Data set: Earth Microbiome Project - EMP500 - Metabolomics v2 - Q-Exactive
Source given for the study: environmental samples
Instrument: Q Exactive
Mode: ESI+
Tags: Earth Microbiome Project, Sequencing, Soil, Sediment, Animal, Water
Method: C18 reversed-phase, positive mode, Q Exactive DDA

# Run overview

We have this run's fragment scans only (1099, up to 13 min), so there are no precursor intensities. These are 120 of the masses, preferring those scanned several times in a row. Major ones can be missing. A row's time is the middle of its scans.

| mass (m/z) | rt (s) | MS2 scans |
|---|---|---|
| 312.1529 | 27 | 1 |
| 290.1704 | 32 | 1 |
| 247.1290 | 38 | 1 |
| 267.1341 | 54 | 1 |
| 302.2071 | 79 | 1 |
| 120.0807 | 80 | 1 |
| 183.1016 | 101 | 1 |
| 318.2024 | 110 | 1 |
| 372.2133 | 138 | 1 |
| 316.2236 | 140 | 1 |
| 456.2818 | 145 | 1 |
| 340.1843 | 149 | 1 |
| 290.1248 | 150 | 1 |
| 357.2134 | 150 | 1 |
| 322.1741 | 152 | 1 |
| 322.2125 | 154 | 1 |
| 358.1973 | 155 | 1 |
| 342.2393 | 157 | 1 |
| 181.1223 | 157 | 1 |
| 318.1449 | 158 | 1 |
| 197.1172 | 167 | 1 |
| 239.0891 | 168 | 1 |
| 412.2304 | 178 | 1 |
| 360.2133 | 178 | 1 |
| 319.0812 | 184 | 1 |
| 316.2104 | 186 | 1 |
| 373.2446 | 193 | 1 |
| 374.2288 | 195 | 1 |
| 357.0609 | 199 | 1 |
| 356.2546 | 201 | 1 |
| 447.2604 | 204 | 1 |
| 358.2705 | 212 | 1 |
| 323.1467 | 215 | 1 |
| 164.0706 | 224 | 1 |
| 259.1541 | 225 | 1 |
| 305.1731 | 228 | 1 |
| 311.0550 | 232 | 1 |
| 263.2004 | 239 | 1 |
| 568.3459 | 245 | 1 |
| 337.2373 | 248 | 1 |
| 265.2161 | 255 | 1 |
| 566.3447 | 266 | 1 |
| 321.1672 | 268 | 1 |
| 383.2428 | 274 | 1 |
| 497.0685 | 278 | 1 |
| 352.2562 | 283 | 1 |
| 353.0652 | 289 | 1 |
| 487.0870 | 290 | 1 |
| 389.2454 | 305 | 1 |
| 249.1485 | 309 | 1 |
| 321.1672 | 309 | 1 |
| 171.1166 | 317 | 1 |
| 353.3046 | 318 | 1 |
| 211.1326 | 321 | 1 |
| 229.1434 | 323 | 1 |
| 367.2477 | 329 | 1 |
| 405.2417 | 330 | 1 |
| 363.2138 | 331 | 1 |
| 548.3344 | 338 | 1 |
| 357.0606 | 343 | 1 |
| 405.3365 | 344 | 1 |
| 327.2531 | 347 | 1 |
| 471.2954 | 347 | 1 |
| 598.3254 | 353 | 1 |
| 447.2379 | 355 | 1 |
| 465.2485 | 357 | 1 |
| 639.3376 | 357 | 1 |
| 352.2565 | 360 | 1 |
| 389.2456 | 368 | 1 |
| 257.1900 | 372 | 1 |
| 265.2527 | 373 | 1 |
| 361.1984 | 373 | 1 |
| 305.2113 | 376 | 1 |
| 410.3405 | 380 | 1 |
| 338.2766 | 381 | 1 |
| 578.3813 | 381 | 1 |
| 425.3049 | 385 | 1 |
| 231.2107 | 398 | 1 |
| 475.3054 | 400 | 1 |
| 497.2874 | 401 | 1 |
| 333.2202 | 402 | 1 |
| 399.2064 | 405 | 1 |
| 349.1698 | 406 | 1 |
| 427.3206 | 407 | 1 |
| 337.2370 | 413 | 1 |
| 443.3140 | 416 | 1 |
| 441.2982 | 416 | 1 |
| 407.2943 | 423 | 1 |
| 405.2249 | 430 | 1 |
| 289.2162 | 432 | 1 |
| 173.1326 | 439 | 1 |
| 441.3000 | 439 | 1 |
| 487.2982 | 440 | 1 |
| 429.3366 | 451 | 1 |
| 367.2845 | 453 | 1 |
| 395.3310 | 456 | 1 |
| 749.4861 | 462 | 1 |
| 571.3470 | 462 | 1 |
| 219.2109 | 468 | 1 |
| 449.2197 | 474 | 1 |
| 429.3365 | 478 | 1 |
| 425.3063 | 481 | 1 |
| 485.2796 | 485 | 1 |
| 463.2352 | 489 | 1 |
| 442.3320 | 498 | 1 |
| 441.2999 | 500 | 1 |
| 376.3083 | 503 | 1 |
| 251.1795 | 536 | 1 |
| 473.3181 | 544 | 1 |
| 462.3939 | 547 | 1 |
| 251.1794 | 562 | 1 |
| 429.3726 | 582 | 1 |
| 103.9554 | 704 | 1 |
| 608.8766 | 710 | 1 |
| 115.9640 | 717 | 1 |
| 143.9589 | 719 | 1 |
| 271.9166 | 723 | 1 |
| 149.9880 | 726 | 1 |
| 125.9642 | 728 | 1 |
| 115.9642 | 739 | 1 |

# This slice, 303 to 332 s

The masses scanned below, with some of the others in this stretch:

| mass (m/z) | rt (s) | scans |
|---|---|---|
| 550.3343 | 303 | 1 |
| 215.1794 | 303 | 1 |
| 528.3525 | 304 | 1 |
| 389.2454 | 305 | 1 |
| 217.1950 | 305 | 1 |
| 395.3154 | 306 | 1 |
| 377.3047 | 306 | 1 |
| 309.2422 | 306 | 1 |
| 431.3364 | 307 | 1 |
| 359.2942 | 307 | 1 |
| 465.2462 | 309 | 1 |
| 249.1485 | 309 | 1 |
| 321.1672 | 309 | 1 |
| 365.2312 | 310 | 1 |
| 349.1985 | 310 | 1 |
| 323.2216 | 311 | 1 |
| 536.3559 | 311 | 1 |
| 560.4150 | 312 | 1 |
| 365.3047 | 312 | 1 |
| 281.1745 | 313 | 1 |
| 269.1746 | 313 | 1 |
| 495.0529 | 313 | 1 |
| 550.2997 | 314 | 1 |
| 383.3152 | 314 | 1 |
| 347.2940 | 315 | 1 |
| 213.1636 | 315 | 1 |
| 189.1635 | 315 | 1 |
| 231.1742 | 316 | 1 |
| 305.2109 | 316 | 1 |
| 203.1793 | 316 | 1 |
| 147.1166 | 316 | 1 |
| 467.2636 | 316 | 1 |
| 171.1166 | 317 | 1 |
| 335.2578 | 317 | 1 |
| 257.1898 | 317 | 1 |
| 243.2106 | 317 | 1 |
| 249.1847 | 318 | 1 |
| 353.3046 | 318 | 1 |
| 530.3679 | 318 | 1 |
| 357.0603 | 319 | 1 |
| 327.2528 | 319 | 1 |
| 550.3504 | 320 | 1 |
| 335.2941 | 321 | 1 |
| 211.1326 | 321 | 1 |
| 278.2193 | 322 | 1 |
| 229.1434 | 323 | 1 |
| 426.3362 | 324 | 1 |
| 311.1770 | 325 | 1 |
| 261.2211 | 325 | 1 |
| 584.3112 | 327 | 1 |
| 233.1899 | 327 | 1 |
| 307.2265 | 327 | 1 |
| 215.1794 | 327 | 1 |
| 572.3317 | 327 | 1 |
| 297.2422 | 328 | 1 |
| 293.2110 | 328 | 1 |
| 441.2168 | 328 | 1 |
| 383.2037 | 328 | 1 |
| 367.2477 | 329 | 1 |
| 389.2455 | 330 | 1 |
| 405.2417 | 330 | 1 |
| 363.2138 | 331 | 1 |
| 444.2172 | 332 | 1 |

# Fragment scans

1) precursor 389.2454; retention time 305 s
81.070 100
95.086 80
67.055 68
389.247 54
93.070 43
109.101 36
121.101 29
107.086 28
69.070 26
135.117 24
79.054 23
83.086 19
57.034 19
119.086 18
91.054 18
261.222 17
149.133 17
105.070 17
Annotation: Ion formula probably C25H34NaO2+. This ion alone may not settle the call. (p = 0.68)

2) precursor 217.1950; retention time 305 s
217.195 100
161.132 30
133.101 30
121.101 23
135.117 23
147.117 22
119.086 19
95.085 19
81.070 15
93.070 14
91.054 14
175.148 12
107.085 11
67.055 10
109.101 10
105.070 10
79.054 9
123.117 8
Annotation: Ion formula C16H25+; adduct and structure open. (p = 1.00)

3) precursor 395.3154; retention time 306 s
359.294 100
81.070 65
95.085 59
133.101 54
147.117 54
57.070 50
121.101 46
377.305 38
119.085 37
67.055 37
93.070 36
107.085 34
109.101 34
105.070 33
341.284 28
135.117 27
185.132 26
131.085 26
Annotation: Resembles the [M+H-H2O]+ spectrum of FA 18:2;O3 (m/z 311.2217); the precursor differs by +C6H12. Ion formula C24H43O4+. Reads as C6H12 more (longer chain). Treat the relationship as a lead only.

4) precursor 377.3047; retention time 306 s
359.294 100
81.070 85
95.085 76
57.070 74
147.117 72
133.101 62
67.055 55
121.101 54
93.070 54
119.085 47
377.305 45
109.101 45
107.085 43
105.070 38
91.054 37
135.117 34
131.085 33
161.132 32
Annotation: Assigned product ions: 359.294 C24H39O2+, 95.085 C7H11+, 81.070 C6H9+. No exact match. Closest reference: FA 18:2;O3 ([M+H-2H2O]+ 293.2111), shifted by +84.0939 (+C6H12). Ion formula C24H41O3+. Likely change: C6H12 more (longer chain). The formula is firmer than the structure.

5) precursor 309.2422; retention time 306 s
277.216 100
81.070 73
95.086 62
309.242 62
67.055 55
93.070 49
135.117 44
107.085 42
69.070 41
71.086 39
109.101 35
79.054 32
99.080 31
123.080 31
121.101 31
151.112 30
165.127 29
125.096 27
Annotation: Assigned product ions: 277.216 C18H29O2+, 81.070 C6H9+. Ion formula C19H33O3+; adduct and structure open. (p = 1.00) Class: Fatty Acyls. Possibly formed in the source.

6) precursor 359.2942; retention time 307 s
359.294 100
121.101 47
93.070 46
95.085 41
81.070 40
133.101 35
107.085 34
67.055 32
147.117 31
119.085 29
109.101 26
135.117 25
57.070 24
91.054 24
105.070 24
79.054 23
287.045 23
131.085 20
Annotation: Ion formula C24H39O2+; adduct and structure open. (p = 1.00)

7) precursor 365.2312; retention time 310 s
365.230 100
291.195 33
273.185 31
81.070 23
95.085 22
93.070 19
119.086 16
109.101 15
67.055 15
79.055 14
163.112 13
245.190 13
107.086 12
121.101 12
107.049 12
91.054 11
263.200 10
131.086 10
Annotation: Ion formula probably C21H33O5+. (p = 0.78)

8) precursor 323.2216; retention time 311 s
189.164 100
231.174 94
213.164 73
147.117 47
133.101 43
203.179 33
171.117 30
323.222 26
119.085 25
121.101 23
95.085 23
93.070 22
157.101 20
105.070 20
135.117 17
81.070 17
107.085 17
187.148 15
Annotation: Fragments: 231.174 C16H23O+, 213.164 C16H21+, 203.179 C15H23+, 189.164 C14H21+. Ion formula C19H31O4+; adduct and structure open. (p = 1.00)

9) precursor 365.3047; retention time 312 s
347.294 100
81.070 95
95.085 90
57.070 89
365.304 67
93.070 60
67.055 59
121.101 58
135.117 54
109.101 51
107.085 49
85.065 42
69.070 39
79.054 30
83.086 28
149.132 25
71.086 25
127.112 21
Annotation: Fragments: 347.294 C23H39O2+, 95.085 C7H11+, 81.070 C6H9+. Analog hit: FA 20:3 | [M+H]+ | delta +58.0419 | +C3H6O. That gives C23H40O3 ([M+H]+). The formula is firmer than the structure.

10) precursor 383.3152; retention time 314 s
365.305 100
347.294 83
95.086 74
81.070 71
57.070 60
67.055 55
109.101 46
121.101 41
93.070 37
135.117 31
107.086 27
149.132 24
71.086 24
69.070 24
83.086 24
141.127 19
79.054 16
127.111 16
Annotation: Assigned ions: 347.294 C23H39O2+, 95.086 C7H11+, 81.070 C6H9+, 57.070 C4H9+. Level 3: related to FA 18:1;O2, with +C5H8 (+68.0626 Da). Formula C23H42O4, [M+H]+. The scaffold is a hypothesis.

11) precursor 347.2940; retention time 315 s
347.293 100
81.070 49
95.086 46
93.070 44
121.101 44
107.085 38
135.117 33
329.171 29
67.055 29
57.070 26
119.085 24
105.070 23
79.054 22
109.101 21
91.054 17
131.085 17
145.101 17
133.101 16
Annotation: Comes out with scan 9, and the two masses fit one molecule, C23H40O3, as [M+H]+ there and [M+H-H2O]+ here. So this ion is probably C23H39O2+.

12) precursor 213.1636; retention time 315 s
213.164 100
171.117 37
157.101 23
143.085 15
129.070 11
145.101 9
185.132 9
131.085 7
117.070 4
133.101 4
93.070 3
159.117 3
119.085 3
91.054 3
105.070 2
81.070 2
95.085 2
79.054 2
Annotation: Ion formula C16H21+; adduct and structure open. (p = 1.00)

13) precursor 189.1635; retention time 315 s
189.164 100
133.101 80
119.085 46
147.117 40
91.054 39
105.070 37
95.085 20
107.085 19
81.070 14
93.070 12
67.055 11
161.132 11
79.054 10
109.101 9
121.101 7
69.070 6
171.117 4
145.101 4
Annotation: Peaks explained: 119.085 C9H11+, 91.054 C7H7+. Ion formula C14H21+; adduct and structure open. (p = 1.00)

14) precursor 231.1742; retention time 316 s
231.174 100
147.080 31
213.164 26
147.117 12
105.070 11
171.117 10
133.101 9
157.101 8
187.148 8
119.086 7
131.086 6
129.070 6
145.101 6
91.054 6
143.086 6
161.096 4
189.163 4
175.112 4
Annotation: Ion formula C16H23O+; adduct and structure open. (p = 1.00)

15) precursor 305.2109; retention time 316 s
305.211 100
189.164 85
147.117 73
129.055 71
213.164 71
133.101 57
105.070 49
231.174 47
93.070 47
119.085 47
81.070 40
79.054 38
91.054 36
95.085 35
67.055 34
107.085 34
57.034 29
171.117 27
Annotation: Peaks explained: 213.164 C16H21+, 189.164 C14H21+, 129.055 C6H9O3+, 105.070 C8H9+. Ion formula C19H29O3+; adduct and structure open. (p = 0.99)

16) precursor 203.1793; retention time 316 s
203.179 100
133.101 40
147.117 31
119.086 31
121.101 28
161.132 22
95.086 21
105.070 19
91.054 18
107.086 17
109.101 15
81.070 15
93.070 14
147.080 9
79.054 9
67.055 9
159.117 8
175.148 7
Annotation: Ion formula C15H23+; adduct and structure open. (p = 1.00)

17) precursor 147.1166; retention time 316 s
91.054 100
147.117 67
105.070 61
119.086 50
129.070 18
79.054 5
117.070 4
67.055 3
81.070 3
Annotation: Peaks explained: 119.086 C9H11+, 105.070 C8H9+, 91.054 C7H7+. Ion formula C11H15+; adduct and structure open. (p = 1.00)

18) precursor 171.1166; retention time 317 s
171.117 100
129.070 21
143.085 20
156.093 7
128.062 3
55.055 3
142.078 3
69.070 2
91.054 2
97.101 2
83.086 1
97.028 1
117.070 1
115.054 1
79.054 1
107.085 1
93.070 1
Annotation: Ion formula C13H15+; adduct and structure open. (p = 0.99)

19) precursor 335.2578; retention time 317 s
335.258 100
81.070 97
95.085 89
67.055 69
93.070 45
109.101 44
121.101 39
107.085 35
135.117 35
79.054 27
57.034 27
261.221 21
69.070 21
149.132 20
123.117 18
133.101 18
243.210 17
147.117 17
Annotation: Ion formula C21H35O3+; adduct and structure open. (p = 1.00)

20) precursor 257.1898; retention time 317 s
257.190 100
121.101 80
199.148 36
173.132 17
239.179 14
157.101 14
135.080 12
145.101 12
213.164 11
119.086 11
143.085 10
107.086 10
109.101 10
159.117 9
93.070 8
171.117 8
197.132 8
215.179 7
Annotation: Ion formula C18H25O+; adduct and structure open. (p = 1.00) Class: Prenol lipids.

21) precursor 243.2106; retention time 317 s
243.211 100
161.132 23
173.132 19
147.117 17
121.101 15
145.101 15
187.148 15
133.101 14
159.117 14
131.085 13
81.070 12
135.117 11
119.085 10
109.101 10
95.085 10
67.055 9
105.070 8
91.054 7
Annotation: Ion formula C18H27+; adduct and structure open. (p = 0.98)

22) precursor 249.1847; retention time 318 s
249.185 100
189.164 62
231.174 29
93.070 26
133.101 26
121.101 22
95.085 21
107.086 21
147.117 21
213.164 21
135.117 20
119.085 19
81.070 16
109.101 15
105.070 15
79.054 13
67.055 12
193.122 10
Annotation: Peaks explained: 231.174 C16H23O+, 213.164 C16H21+, 189.164 C14H21+, 107.086 C8H11+, 95.085 C7H11+, 93.070 C7H9+. Ion formula C16H25O2+; adduct and structure open. (p = 1.00)

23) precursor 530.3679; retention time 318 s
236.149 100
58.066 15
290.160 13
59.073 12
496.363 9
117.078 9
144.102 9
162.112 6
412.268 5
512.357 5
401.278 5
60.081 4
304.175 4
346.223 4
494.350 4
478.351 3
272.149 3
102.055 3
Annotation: Tentatively the lipid LDGTS 18:2;O2 (C28H51NO8, [M+H]+). (p = 0.58)

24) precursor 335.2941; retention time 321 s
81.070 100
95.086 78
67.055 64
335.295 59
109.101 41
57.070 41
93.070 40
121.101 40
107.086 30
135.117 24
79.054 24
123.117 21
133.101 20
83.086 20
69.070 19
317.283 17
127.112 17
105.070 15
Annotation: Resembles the [M+H-H2O]+ spectrum of FA 18:2;O (m/z 279.2319); the precursor differs by +C4H8. Ion formula C22H39O2+. Most simply C4H8 more (longer chain), position undetermined. Treat the relationship as a lead only.

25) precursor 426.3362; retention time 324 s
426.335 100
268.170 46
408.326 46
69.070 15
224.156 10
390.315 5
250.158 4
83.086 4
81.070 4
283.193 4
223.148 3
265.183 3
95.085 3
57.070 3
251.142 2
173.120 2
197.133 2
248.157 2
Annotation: Level 4: C28H44NO2+.

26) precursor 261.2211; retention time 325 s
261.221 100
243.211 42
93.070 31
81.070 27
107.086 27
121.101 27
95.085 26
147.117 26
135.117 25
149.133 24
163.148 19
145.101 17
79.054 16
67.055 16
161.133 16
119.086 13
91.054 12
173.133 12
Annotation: Assigned ions: 243.211 C18H27+, 93.070 C7H9+, 81.070 C6H9+. Ion formula C18H29O+; adduct and structure open. (p = 1.00) Class: Fatty Acyls.

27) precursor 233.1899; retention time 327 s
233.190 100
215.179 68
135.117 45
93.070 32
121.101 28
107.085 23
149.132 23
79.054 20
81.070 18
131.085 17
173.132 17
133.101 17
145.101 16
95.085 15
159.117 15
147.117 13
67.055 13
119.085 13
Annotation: Fragment formulas: 215.179 C16H23+, 107.085 C8H11+, 93.070 C7H9+. Ion formula C16H25O+; adduct and structure open. (p = 1.00)

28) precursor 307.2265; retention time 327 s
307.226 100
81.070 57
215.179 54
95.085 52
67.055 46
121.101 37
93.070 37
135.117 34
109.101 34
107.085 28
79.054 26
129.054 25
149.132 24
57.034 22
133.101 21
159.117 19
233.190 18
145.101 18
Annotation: Assigned ions: 215.179 C16H23+, 109.101 C8H13+, 95.085 C7H11+, 93.070 C7H9+, 81.070 C6H9+, 67.055 C5H7+. Ion formula C19H31O3+; adduct and structure open. (p = 1.00)

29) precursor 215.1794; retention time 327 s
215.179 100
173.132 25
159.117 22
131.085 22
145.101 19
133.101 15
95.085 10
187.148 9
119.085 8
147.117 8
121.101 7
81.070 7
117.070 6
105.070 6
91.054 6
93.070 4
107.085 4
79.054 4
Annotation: Ion formula C16H23+; adduct and structure open. (p = 1.00)

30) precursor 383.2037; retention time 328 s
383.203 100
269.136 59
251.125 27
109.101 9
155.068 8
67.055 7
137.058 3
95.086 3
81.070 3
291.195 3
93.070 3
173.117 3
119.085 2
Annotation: Assigned product ions: 269.136 C12H22NaO5+, 251.125 C12H20NaO4+, 155.068 C6H12NaO3+, 109.101 C8H13+. Ion C18H32NaO7+, likely [M+Na]+ of C18H32O7; structure open. (p = 0.95).
Ranked candidates for C18H32O7 [M+Na]+:
  0.05 CC1OC(OC2CCC(OC3CCC(O)OC3C)OC2C)CCC1O
  0.04 Stagonosporaic acid B, CCC(C)C(O)C(=O)OC(C(=O)OC(C(=O)O)C(C)CC)C(C)CC
  0.04 CCCC(O)CC(=O)OC(CCC)CC(=O)OC(CCC)CC(=O)O (in silico)
  0.87 something else

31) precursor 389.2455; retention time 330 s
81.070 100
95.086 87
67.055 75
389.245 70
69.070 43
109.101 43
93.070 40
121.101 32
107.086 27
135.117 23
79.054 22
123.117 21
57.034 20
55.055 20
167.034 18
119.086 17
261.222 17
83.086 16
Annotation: Best formula C22H38O3 as [M+K]+; not identified further.

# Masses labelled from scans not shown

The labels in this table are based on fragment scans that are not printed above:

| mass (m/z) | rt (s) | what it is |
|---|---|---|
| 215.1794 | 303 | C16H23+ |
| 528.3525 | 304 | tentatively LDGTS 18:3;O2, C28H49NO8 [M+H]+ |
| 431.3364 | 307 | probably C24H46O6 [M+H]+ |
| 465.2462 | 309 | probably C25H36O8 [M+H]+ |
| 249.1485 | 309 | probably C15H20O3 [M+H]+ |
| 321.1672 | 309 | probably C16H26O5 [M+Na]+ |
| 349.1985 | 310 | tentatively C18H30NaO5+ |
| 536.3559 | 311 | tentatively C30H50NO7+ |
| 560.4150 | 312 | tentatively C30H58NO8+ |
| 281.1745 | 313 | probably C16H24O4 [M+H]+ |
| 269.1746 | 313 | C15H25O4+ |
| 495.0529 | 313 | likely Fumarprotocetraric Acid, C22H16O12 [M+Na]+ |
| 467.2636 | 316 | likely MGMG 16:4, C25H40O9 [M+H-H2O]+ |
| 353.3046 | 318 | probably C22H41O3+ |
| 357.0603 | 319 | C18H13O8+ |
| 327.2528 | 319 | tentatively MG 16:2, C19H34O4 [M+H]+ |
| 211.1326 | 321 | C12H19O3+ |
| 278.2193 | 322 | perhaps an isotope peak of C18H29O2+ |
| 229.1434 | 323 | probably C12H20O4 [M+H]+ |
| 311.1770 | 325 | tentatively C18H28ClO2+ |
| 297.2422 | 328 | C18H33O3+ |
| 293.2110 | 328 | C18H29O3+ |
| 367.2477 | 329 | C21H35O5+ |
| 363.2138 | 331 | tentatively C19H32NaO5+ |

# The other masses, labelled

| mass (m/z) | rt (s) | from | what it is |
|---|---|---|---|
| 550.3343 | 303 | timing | probably [M+Na]+ of the molecule that gives 528.3525 (tentatively LDGTS 18:3;O2) |
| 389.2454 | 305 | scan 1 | tentatively C25H34NaO2+ |
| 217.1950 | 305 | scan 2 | C16H25+ |
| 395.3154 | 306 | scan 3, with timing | probably [M+H-2H2O]+ of the molecule that gives 431.3364 (C24H46O6) |
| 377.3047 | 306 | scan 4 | C24H41O3+ |
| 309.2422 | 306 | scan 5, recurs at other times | C19H33O3+ (perhaps background, or a peak's tail) |
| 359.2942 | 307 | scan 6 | C24H39O2+ |
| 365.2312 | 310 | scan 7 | tentatively C21H33O5+ |
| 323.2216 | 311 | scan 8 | C19H31O4+ |
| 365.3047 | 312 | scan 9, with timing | probably [M+H-H2O]+ of the molecule that gives 383.3152 (C23H42O4) |
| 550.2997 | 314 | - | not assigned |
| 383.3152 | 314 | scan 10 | probably C23H42O4 [M+H]+ |
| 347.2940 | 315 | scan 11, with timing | probably [M+H-2H2O]+ of the molecule that gives 383.3152 (C23H42O4) |
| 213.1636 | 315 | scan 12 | C16H21+ |
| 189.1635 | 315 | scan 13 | C14H21+ |
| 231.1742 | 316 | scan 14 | C16H23O+ |
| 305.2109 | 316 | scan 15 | C19H29O3+ |
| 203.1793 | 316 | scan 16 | C15H23+ |
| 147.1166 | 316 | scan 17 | C11H15+ |
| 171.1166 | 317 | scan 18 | C13H15+ |
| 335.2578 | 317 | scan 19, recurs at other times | C21H35O3+ (perhaps background, or a peak's tail) |
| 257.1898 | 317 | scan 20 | C18H25O+ |
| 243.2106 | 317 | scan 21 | C18H27+ |
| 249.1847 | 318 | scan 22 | C16H25O2+ |
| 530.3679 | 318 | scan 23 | tentatively LDGTS 18:2;O2, C28H51NO8 [M+H]+ |
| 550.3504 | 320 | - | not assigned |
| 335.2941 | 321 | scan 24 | C22H39O2+ |
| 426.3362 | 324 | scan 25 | C28H44NO2+ |
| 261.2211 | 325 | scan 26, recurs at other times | C18H29O+ (perhaps background, or a peak's tail) |
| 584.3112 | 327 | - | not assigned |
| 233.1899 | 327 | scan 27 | C16H25O+ |
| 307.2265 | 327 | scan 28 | C19H31O3+ |
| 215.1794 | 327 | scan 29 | C16H23+ |
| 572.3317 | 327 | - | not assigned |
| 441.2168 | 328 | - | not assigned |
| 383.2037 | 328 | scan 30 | probably C18H32O7 [M+Na]+ |
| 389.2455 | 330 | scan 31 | probably C22H38O3 [M+K]+ |
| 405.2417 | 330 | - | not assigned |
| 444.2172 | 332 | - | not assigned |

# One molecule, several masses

- At 304 s, 2 masses probably come from one molecule, tentatively LDGTS 18:3;O2 (C28H49NO8): 528.3525 [M+H]+ and 550.3343 [M+Na]+.
- At 307 s, 2 masses probably come from one molecule, C24H46O6: 431.3364 [M+H]+ and 395.3154 [M+H-2H2O]+.
- At 314 s, 3 masses probably come from one molecule, C23H42O4: 383.3152 [M+H]+, 365.3047 [M+H-H2O]+ and 347.2940 [M+H-2H2O]+.